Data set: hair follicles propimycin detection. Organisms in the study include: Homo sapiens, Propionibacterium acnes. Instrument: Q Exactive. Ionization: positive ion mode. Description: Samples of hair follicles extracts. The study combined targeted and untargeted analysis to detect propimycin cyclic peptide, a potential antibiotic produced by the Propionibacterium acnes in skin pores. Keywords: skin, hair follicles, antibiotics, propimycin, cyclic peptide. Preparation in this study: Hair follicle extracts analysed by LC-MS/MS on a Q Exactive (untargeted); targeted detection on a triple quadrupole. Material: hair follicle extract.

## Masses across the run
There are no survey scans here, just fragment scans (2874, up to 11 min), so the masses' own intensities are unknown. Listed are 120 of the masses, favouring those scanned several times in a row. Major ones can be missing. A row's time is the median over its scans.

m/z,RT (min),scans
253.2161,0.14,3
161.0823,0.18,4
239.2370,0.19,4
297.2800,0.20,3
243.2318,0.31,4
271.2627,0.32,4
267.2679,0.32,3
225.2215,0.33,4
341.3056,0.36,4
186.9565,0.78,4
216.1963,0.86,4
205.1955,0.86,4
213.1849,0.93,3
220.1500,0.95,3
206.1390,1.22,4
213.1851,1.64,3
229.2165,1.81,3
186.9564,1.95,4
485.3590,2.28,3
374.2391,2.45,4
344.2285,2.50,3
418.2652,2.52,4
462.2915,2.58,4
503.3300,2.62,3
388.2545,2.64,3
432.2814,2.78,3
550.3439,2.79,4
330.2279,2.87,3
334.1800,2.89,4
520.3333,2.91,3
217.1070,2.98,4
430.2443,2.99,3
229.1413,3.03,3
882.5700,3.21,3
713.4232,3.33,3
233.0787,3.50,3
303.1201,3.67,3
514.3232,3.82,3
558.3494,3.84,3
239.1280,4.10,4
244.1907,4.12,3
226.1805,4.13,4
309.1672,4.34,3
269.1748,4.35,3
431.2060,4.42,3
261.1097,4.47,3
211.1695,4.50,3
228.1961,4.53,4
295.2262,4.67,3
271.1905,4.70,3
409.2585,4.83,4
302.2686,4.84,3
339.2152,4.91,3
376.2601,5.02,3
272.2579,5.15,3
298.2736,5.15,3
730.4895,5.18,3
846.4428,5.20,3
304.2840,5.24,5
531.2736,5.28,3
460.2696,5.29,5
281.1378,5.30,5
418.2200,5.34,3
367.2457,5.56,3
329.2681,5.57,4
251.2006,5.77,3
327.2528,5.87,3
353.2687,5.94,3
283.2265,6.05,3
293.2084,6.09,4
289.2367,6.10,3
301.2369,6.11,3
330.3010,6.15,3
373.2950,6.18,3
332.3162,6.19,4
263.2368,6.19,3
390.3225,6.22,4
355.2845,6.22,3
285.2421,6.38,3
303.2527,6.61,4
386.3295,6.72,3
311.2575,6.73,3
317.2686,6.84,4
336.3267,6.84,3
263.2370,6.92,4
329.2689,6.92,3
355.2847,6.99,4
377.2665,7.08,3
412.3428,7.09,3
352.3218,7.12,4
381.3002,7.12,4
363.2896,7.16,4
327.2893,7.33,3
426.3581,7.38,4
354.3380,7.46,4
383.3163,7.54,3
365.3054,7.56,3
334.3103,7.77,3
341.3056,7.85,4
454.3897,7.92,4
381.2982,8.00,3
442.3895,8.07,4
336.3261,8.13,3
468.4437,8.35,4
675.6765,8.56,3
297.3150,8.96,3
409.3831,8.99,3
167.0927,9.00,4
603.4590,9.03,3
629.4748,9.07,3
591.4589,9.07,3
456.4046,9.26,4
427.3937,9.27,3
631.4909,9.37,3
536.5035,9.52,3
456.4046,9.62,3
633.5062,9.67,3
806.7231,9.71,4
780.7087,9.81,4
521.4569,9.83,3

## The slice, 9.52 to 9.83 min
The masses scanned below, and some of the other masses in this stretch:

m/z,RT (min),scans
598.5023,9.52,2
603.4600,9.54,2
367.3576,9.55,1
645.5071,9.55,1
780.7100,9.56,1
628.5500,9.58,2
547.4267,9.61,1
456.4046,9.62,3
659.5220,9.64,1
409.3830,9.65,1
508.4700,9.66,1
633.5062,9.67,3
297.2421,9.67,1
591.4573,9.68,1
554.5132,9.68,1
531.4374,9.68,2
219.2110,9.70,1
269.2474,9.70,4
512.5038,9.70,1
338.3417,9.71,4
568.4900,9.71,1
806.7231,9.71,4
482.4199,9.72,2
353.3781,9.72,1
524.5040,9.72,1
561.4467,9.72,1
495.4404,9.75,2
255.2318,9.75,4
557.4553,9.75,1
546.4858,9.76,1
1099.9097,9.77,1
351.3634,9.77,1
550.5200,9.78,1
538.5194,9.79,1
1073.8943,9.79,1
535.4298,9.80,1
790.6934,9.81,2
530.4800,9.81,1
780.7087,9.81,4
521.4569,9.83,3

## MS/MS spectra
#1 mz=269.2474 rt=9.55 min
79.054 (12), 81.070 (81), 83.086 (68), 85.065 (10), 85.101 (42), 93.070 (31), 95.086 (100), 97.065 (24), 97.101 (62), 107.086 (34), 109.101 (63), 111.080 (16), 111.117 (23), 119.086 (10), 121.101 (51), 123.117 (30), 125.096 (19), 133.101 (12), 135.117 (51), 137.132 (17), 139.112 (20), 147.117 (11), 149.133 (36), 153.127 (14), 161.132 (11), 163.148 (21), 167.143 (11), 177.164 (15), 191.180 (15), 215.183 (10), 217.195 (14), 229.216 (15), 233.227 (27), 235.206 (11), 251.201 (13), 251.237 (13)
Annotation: The ion is C17H33O2+. Possibly formed in the source. Confidence 1.00.
Annotated peaks:
  251.237 C17H31O+ loss of H2O
  235.206 C16H27O+
  233.227 C17H29+ loss of 2 H2O
  229.216 C14H29O2+ loss of C3H4
  217.195 C16H25+
  191.180 C14H23+
  167.143 C11H19O+
  153.127 C10H17O+
  147.117 C11H15+
  139.112 C9H15O+
  137.132 C10H17+
  133.101 C10H13+
  125.096 C8H13O+
  119.086 C9H11+
  111.117 C8H15+
  111.080 C7H11O+
  109.101 C8H13+
  107.086 C8H11+
  97.101 C7H13+
  97.065 C6H9O+
  95.086 C7H11+
  93.070 C7H9+
  85.101 C6H13+
  85.065 C5H9O+
  83.086 C6H11+
  81.070 C6H9+
  79.054 C6H7+

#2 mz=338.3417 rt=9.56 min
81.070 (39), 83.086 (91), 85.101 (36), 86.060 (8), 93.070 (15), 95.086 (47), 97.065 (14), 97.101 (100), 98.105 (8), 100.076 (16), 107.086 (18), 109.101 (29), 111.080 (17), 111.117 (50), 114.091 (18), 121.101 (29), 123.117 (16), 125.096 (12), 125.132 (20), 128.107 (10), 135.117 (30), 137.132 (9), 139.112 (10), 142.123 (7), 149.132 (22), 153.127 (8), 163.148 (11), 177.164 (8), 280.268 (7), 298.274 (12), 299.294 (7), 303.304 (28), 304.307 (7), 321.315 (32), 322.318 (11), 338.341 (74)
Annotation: Tentatively the lipid FA 22:1 amide (C22H43NO, [M+H]+). Confidence 0.52.
Annotated peaks:
  338.341 C22H44NO+ (precursor)
  321.315 C22H41O+ loss of NH3
  303.304 C22H39+ loss of H2O + NH3
  177.164 C13H21+
  163.148 C12H19+
  153.127 C10H17O+
  142.123 C8H16NO+
  139.112 C9H15O+
  137.132 C10H17+
  128.107 C7H14NO+
  125.132 C9H17+
  125.096 C8H13O+
  114.091 C6H12NO+
  111.117 C8H15+
  111.080 C7H11O+
  109.101 C8H13+
  107.086 C8H11+
  100.076 C5H10NO+
  97.101 C7H13+
  97.065 C6H9O+
  95.086 C7H11+
  93.070 C7H9+
  86.060 C4H8NO+
  85.101 C6H13+
  83.086 C6H11+
  81.070 C6H9+

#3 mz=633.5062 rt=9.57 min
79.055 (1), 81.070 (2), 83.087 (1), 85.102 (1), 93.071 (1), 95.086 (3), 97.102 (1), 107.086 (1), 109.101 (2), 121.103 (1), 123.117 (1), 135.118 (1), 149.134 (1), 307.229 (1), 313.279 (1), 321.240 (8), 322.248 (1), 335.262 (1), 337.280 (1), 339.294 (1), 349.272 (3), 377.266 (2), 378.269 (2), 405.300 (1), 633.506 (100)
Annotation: C37H70NaO6+; most likely C37H70O6 as [M+Na]+. No structure assigned. Confidence 0.92. Likely class: Glycerolipids. A better scan would help confirm this.
Annotated peaks:
  633.506 C37H70NaO6+ (precursor)
  377.266 C21H38NaO4+
  349.272 C20H38NaO3+
  321.240 C18H34NaO3+
  109.101 C8H13+
  107.086 C8H11+
  95.086 C7H11+
  93.071 C7H9+
  85.102 C6H13+
  83.087 C6H11+
  81.070 C6H9+
  79.055 C6H7+

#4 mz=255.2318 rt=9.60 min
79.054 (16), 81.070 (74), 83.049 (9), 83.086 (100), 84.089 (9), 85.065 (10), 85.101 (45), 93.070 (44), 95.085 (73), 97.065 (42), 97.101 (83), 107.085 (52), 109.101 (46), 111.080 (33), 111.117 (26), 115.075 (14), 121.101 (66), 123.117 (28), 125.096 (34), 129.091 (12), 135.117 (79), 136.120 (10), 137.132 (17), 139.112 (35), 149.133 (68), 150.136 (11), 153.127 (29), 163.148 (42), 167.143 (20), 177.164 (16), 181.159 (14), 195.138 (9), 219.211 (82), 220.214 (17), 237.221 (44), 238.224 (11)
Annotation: The ion is C16H31O2+. Confidence 1.00. Likely class: Fatty Acyls.
Annotated peaks:
  237.221 C16H29O+ loss of H2O
  219.211 C16H27+ loss of 2 H2O
  181.159 C12H21O+ loss of C4H10O
  177.164 C13H21+
  167.143 C11H19O+ loss of C5H12O
  153.127 C10H17O+
  139.112 C9H15O+
  137.132 C10H17+
  129.091 C7H13O2+
  125.096 C8H13O+
  115.075 C6H11O2+
  111.117 C8H15+
  111.080 C7H11O+
  109.101 C8H13+
  107.085 C8H11+
  97.101 C7H13+
  97.065 C6H9O+
  95.085 C7H11+
  93.070 C7H9+
  85.101 C6H13+
  85.065 C5H9O+
  83.086 C6H11+
  83.049 C5H7O+
  81.070 C6H9+
  79.054 C6H7+

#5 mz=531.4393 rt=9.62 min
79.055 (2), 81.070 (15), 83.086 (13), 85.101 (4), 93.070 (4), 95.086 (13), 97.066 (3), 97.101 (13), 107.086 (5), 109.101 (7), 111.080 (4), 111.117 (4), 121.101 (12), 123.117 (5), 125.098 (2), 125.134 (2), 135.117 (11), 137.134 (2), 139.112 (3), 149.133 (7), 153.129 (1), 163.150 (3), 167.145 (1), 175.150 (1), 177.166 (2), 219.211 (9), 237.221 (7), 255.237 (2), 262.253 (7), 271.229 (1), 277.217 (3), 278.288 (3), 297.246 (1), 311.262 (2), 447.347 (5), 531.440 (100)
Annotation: Tentative formulas, best first: C34H59O4+, score 0.60. Under C34H59O4+: fragment formulas: 447.347 C28H47O4+, 277.217 C18H29O2+, 237.221 C16H29O+, 219.211 C16H27+, 139.112 C9H15O+, 111.117 C8H15+, 111.080 C7H11O+, 109.101 C8H13+, 107.086 C8H11+, 97.101 C7H13+, 97.066 C6H9O+, 95.086 C7H11+, 93.070 C7H9+, 85.101 C6H13+, 83.086 C6H11+, 81.070 C6H9+, 79.055 C6H7+.

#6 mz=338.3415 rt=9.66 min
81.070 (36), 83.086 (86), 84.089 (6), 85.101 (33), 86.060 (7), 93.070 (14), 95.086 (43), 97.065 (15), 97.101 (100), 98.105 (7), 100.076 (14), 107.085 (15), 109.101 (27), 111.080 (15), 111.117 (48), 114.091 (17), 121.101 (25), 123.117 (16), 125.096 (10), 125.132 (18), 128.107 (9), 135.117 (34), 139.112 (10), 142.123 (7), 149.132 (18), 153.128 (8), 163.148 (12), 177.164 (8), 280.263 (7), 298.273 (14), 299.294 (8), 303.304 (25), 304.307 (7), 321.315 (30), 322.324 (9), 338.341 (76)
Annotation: [M+H]+ of FA 22:1 amide, C22H43NO; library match, given at the level the spectrum supports. Belongs to fatty acid amide.
Annotated peaks:
  338.341 C22H44NO+ (precursor)
  321.315 C22H41O+ loss of NH3
  303.304 C22H39+ loss of H2O + NH3
  177.164 C13H21+
  163.148 C12H19+
  153.128 C10H17O+
  142.123 C8H16NO+
  139.112 C9H15O+
  128.107 C7H14NO+
  125.132 C9H17+
  125.096 C8H13O+
  114.091 C6H12NO+
  111.117 C8H15+
  111.080 C7H11O+
  109.101 C8H13+
  107.085 C8H11+
  100.076 C5H10NO+
  97.101 C7H13+
  97.065 C6H9O+
  95.086 C7H11+
  93.070 C7H9+
  86.060 C4H8NO+
  85.101 C6H13+
  83.086 C6H11+
  81.070 C6H9+

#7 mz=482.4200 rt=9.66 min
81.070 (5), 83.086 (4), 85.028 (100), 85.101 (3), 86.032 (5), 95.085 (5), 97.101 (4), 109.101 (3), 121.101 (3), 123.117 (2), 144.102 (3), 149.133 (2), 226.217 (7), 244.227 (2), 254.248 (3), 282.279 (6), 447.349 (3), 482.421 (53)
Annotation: The ion is C29H56NO4+. Confidence 1.00. Likely class: Fatty Acyls.
Annotated peaks:
  482.421 C29H56NO4+ (precursor)
  282.279 C18H36NO+
  226.217 C14H28NO+
  95.085 C7H11+
  85.028 C4H5O2+
  81.070 C6H9+

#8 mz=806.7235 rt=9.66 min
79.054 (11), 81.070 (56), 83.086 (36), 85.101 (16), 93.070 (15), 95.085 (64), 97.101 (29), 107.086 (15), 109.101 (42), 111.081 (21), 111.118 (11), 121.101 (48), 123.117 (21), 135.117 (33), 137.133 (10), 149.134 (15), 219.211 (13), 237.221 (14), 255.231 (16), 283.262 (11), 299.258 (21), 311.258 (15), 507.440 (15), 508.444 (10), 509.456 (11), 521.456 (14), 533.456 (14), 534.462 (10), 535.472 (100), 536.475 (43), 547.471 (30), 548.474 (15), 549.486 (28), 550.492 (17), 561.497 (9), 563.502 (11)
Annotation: triacylglycerol; TG 47:2; C50H92O6; [M+NH4]+.
Annotated peaks:
  563.502 C36H67O4+
  549.486 C35H65O4+
  547.471 C35H63O4+
  535.472 C34H63O4+
  534.462 C34H62O4+•
  533.456 C34H61O4+
  521.456 C33H61O4+
  509.456 C32H61O4+
  507.440 C32H59O4+
  311.258 C19H35O3+
  299.258 C18H35O3+
  283.262 C18H35O2+
  255.231 C16H31O2+
  237.221 C16H29O+
  219.211 C16H27+
  137.133 C10H17+
  111.081 C7H11O+
  109.101 C8H13+
  107.086 C8H11+
  97.101 C7H13+
  95.085 C7H11+
  93.070 C7H9+
  85.101 C6H13+
  83.086 C6H11+
  81.070 C6H9+
  79.054 C6H7+

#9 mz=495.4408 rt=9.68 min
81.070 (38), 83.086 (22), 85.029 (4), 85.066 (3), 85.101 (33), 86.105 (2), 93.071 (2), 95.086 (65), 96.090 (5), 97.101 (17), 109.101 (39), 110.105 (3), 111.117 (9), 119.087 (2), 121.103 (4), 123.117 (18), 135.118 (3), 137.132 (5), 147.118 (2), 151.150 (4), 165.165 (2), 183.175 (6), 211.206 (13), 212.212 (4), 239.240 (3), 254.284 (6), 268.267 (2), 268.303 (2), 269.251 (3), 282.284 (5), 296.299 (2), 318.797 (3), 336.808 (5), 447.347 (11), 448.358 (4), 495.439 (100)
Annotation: Ion formula probably C31H59O4+. Confidence 0.80.
Annotated peaks:
  495.439 C31H59O4+ (precursor)
  211.206 C14H27O+
  183.175 C12H23O+
  137.132 C10H17+
  111.117 C8H15+
  109.101 C8H13+
  97.101 C7H13+
  95.086 C7H11+
  85.101 C6H13+
  85.066 C5H9O+
  85.029 C4H5O2+
  83.086 C6H11+
  81.070 C6H9+

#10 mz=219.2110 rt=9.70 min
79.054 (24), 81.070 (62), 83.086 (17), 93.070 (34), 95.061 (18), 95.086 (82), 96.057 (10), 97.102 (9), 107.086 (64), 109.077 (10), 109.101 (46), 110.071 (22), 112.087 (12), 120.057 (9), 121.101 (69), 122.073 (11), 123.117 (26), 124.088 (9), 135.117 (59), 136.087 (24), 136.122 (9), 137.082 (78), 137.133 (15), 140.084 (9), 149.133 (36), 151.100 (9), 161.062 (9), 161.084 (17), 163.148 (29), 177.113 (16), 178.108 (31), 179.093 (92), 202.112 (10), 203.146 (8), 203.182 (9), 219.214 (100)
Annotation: Precursor loses C4H8 to 163.148. Small ions: 163.148 C12H19+, 137.133 C10H17+, 109.101 C8H13+, 107.086 C8H11+, 97.102 C7H13+, 95.086 C7H11+, 93.070 C7H9+, 83.086 C6H11+, 81.070 C6H9+, 79.054 C6H7+.

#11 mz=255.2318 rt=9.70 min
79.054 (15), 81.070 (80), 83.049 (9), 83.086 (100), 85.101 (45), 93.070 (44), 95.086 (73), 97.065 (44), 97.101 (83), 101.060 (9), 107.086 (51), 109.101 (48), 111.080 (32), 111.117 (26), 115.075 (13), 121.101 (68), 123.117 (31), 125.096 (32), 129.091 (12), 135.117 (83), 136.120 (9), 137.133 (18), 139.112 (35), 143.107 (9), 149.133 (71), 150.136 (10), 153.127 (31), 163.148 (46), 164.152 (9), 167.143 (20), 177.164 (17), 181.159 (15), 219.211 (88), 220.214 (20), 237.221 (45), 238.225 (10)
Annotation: The ion is C16H31O2+. Confidence 1.00. Likely class: Fatty Acyls. Possibly formed in the source.
Annotated peaks:
  237.221 C16H29O+ loss of H2O
  219.211 C16H27+ loss of 2 H2O
  181.159 C12H21O+ loss of C4H10O
  177.164 C13H21+
  167.143 C11H19O+ loss of C5H12O
  153.127 C10H17O+
  143.107 C8H15O2+
  139.112 C9H15O+
  137.133 C10H17+
  129.091 C7H13O2+
  125.096 C8H13O+
  115.075 C6H11O2+
  111.117 C8H15+
  111.080 C7H11O+
  109.101 C8H13+
  107.086 C8H11+
  101.060 C5H9O2+
  97.101 C7H13+
  97.065 C6H9O+
  95.086 C7H11+
  93.070 C7H9+
  85.101 C6H13+
  83.086 C6H11+
  83.049 C5H7O+
  81.070 C6H9+
  79.054 C6H7+

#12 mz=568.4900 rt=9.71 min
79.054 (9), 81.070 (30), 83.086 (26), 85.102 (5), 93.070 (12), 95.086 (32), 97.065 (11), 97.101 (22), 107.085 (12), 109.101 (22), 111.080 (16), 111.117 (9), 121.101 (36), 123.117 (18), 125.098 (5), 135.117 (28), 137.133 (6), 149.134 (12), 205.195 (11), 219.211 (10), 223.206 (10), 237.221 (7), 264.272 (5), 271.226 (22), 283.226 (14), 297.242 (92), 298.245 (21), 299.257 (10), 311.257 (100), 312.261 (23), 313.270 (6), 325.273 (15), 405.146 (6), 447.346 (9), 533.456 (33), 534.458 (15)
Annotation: C34H66NO5+; most likely C34H62O5 as [M+NH4]+. No structure assigned. Confidence 0.99. Likely class: Glycerolipids.
Annotated peaks:
  533.456 C34H61O4+ loss of H2O + NH3
  325.273 C20H37O3+
  311.257 C19H35O3+
  299.257 C18H35O3+
  297.242 C18H33O3+
  283.226 C17H31O3+
  271.226 C16H31O3+
  237.221 C16H29O+
  223.206 C15H27O+
  219.211 C16H27+
  205.195 C15H25+
  137.133 C10H17+
  111.117 C8H15+
  111.080 C7H11O+
  109.101 C8H13+
  107.085 C8H11+
  97.101 C7H13+
  97.065 C6H9O+
  95.086 C7H11+
  93.070 C7H9+
  85.102 C6H13+
  83.086 C6H11+
  81.070 C6H9+
  79.054 C6H7+

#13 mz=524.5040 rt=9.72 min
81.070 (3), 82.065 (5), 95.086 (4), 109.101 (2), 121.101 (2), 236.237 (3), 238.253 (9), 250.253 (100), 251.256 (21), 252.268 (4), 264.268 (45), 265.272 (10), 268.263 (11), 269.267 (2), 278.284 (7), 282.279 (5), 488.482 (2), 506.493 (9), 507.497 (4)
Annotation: Cer 33:1;O2, C33H65NO3, [M+H]+; ceramide by its class-specific fragments.
Annotated peaks:
  506.493 C33H64NO2+ loss of H2O
  282.279 C18H36NO+
  278.284 C19H36N+
  268.263 C17H34NO+
  264.268 C18H34N+
  252.268 C17H34N+
  250.253 C17H32N+
  238.253 C16H32N+
  95.086 C7H11+
  82.065 C5H8N+

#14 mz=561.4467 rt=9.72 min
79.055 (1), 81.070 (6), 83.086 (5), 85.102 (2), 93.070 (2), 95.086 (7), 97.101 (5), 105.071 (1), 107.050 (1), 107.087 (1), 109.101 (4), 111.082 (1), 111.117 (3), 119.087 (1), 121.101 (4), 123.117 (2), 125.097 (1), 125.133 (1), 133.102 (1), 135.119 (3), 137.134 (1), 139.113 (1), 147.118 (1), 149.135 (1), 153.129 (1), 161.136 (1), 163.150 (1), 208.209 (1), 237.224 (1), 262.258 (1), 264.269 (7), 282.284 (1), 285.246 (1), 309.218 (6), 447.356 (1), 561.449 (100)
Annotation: Ion formula probably C33H62NaO5+.
Annotated peaks:
  561.449 C33H62NaO5+ (precursor)
  133.102 C10H13+
  125.133 C9H17+
  111.117 C8H15+
  109.101 C8H13+
  105.071 C8H9+
  97.101 C7H13+
  95.086 C7H11+
  93.070 C7H9+
  85.102 C6H13+
  83.086 C6H11+
  81.070 C6H9+
  79.055 C6H7+

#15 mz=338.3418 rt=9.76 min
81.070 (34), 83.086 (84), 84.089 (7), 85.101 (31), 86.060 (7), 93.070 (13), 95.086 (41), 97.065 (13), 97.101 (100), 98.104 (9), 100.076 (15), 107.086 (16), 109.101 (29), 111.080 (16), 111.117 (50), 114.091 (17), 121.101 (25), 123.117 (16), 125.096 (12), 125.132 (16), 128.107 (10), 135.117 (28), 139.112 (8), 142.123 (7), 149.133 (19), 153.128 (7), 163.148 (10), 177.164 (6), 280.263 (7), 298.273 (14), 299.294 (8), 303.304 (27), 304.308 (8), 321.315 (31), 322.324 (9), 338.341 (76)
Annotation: Tentatively the lipid FA 22:1 amide (C22H43NO, [M+H]+). Confidence 0.52.
Annotated peaks:
  338.341 C22H44NO+ (precursor)
  321.315 C22H41O+ loss of NH3
  303.304 C22H39+ loss of H2O + NH3
  280.263 C18H34NO+ loss of C4H10
  177.164 C13H21+
  163.148 C12H19+
  153.128 C10H17O+
  142.123 C8H16NO+
  139.112 C9H15O+
  128.107 C7H14NO+
  125.132 C9H17+
  125.096 C8H13O+
  114.091 C6H12NO+
  111.117 C8H15+
  111.080 C7H11O+
  109.101 C8H13+
  107.086 C8H11+
  100.076 C5H10NO+
  97.101 C7H13+
  97.065 C6H9O+
  95.086 C7H11+
  93.070 C7H9+
  86.060 C4H8NO+
  85.101 C6H13+
  83.086 C6H11+
  81.070 C6H9+

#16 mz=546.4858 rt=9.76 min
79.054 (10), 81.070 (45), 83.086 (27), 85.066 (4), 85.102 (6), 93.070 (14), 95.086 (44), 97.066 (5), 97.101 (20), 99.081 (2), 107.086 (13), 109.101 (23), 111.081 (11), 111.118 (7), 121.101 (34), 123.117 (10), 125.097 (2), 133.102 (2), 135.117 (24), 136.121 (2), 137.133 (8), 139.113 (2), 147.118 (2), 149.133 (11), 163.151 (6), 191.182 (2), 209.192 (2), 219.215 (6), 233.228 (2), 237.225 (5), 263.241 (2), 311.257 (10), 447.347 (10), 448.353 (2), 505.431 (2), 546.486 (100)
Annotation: Comes out with scan 13, and together they fit one molecule, C33H65NO3, as [M+H]+ there and [M+Na]+ here. From this scan alone: Small ions: 137.133 C10H17+, 109.101 C8H13+, 107.086 C8H11+, 97.101 C7H13+, 95.086 C7H11+, 93.070 C7H9+, 85.066 C5H9O+, 83.086 C6H11+, 81.070 C6H9+, 79.054 C6H7+. Tentative formulas, best first: C35H64NO3+, score 0.33.

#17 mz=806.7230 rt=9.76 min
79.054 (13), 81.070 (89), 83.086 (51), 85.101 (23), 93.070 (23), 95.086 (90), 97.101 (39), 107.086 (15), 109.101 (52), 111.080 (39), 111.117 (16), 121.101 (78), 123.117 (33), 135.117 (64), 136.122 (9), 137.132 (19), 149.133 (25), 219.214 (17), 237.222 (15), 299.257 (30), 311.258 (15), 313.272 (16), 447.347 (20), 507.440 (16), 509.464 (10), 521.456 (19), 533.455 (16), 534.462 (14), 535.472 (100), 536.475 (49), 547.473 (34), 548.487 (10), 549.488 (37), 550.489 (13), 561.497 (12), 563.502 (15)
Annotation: Level 3: TG 47:2 | C50H92O6 | [M+NH4]+.
Annotated peaks:
  563.502 C36H67O4+
  549.488 C35H65O4+
  548.487 C31H66NO6+
  547.473 C35H63O4+
  535.472 C34H63O4+
  534.462 C34H62O4+•
  533.455 C34H61O4+
  521.456 C33H61O4+
  507.440 C32H59O4+
  313.272 C19H37O3+
  311.258 C19H35O3+
  299.257 C18H35O3+
  237.222 C16H29O+
  137.132 C10H17+
  111.117 C8H15+
  111.080 C7H11O+
  109.101 C8H13+
  107.086 C8H11+
  97.101 C7H13+
  95.086 C7H11+
  93.070 C7H9+
  85.101 C6H13+
  83.086 C6H11+
  81.070 C6H9+
  79.054 C6H7+

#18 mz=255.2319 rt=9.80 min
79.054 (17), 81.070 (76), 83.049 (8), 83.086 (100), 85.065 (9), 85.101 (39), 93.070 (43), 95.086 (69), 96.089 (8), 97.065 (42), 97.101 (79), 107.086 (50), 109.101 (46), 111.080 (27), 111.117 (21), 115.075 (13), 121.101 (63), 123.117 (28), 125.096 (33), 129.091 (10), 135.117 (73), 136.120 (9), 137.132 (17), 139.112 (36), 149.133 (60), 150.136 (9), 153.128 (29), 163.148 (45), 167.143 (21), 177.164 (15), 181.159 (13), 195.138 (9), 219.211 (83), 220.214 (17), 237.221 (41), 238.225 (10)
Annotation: The ion is C16H31O2+. Confidence 1.00. Likely class: Fatty Acyls. Possibly formed in the source.
Annotated peaks:
  237.221 C16H29O+ loss of H2O
  219.211 C16H27+ loss of 2 H2O
  181.159 C12H21O+ loss of C4H10O
  177.164 C13H21+
  167.143 C11H19O+ loss of C5H12O
  153.128 C10H17O+
  139.112 C9H15O+
  137.132 C10H17+
  129.091 C7H13O2+
  125.096 C8H13O+
  115.075 C6H11O2+
  111.117 C8H15+
  111.080 C7H11O+
  109.101 C8H13+
  107.086 C8H11+
  97.101 C7H13+
  97.065 C6H9O+
  95.086 C7H11+
  93.070 C7H9+
  85.101 C6H13+
  85.065 C5H9O+
  83.086 C6H11+
  83.049 C5H7O+
  81.070 C6H9+
  79.054 C6H7+

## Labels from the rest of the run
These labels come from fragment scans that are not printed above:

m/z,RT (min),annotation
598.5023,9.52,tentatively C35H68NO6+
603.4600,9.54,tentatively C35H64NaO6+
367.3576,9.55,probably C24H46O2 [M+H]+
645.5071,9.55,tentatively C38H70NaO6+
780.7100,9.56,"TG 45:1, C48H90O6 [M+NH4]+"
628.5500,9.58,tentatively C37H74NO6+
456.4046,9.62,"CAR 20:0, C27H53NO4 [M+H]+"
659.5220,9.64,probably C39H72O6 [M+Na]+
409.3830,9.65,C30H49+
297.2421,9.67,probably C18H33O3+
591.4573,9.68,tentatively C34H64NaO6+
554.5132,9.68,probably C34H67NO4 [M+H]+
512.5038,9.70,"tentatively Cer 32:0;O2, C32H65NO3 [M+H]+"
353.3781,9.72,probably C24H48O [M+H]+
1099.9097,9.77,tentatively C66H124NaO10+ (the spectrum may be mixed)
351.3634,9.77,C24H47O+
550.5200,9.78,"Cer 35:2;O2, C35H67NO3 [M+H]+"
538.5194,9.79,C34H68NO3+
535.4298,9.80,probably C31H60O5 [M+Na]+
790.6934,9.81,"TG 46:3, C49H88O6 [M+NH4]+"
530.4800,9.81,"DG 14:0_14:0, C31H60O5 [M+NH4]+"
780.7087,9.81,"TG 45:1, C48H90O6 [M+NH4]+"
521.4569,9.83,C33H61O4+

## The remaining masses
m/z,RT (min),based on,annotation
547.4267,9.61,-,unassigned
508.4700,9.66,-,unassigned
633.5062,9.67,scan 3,probably C37H70O6 [M+Na]+
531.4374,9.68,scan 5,unassigned
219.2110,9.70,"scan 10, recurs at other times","unassigned (perhaps background, or a peak's tail)"
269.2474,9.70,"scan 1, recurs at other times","C17H33O2+ (perhaps background, or a peak's tail)"
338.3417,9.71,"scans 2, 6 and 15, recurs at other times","putatively FA 22:1 amide, C22H43NO [M+H]+, usually a lab contaminant (perhaps background, or a peak's tail)"
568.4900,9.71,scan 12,probably C34H62O5 [M+NH4]+
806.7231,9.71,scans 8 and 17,"TG 47:2, C50H92O6 [M+NH4]+"
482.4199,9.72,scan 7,C29H56NO4+
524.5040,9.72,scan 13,"Cer 33:1;O2, C33H65NO3 [M+H]+"
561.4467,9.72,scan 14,tentatively C33H62NaO5+
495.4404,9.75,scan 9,tentatively C31H59O4+
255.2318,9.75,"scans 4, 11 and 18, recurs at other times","C16H31O2+ (perhaps background, or a peak's tail)"
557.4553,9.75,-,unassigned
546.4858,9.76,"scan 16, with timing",probably [M+Na]+ of the molecule that gives 524.5040 (Cer 33:1;O2)
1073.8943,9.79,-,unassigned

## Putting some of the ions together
- At 9.72 min, 2 masses probably come from one molecule, Cer 33:1;O2 (C33H65NO3): 524.5040 [M+H]+ and 546.4858 [M+Na]+.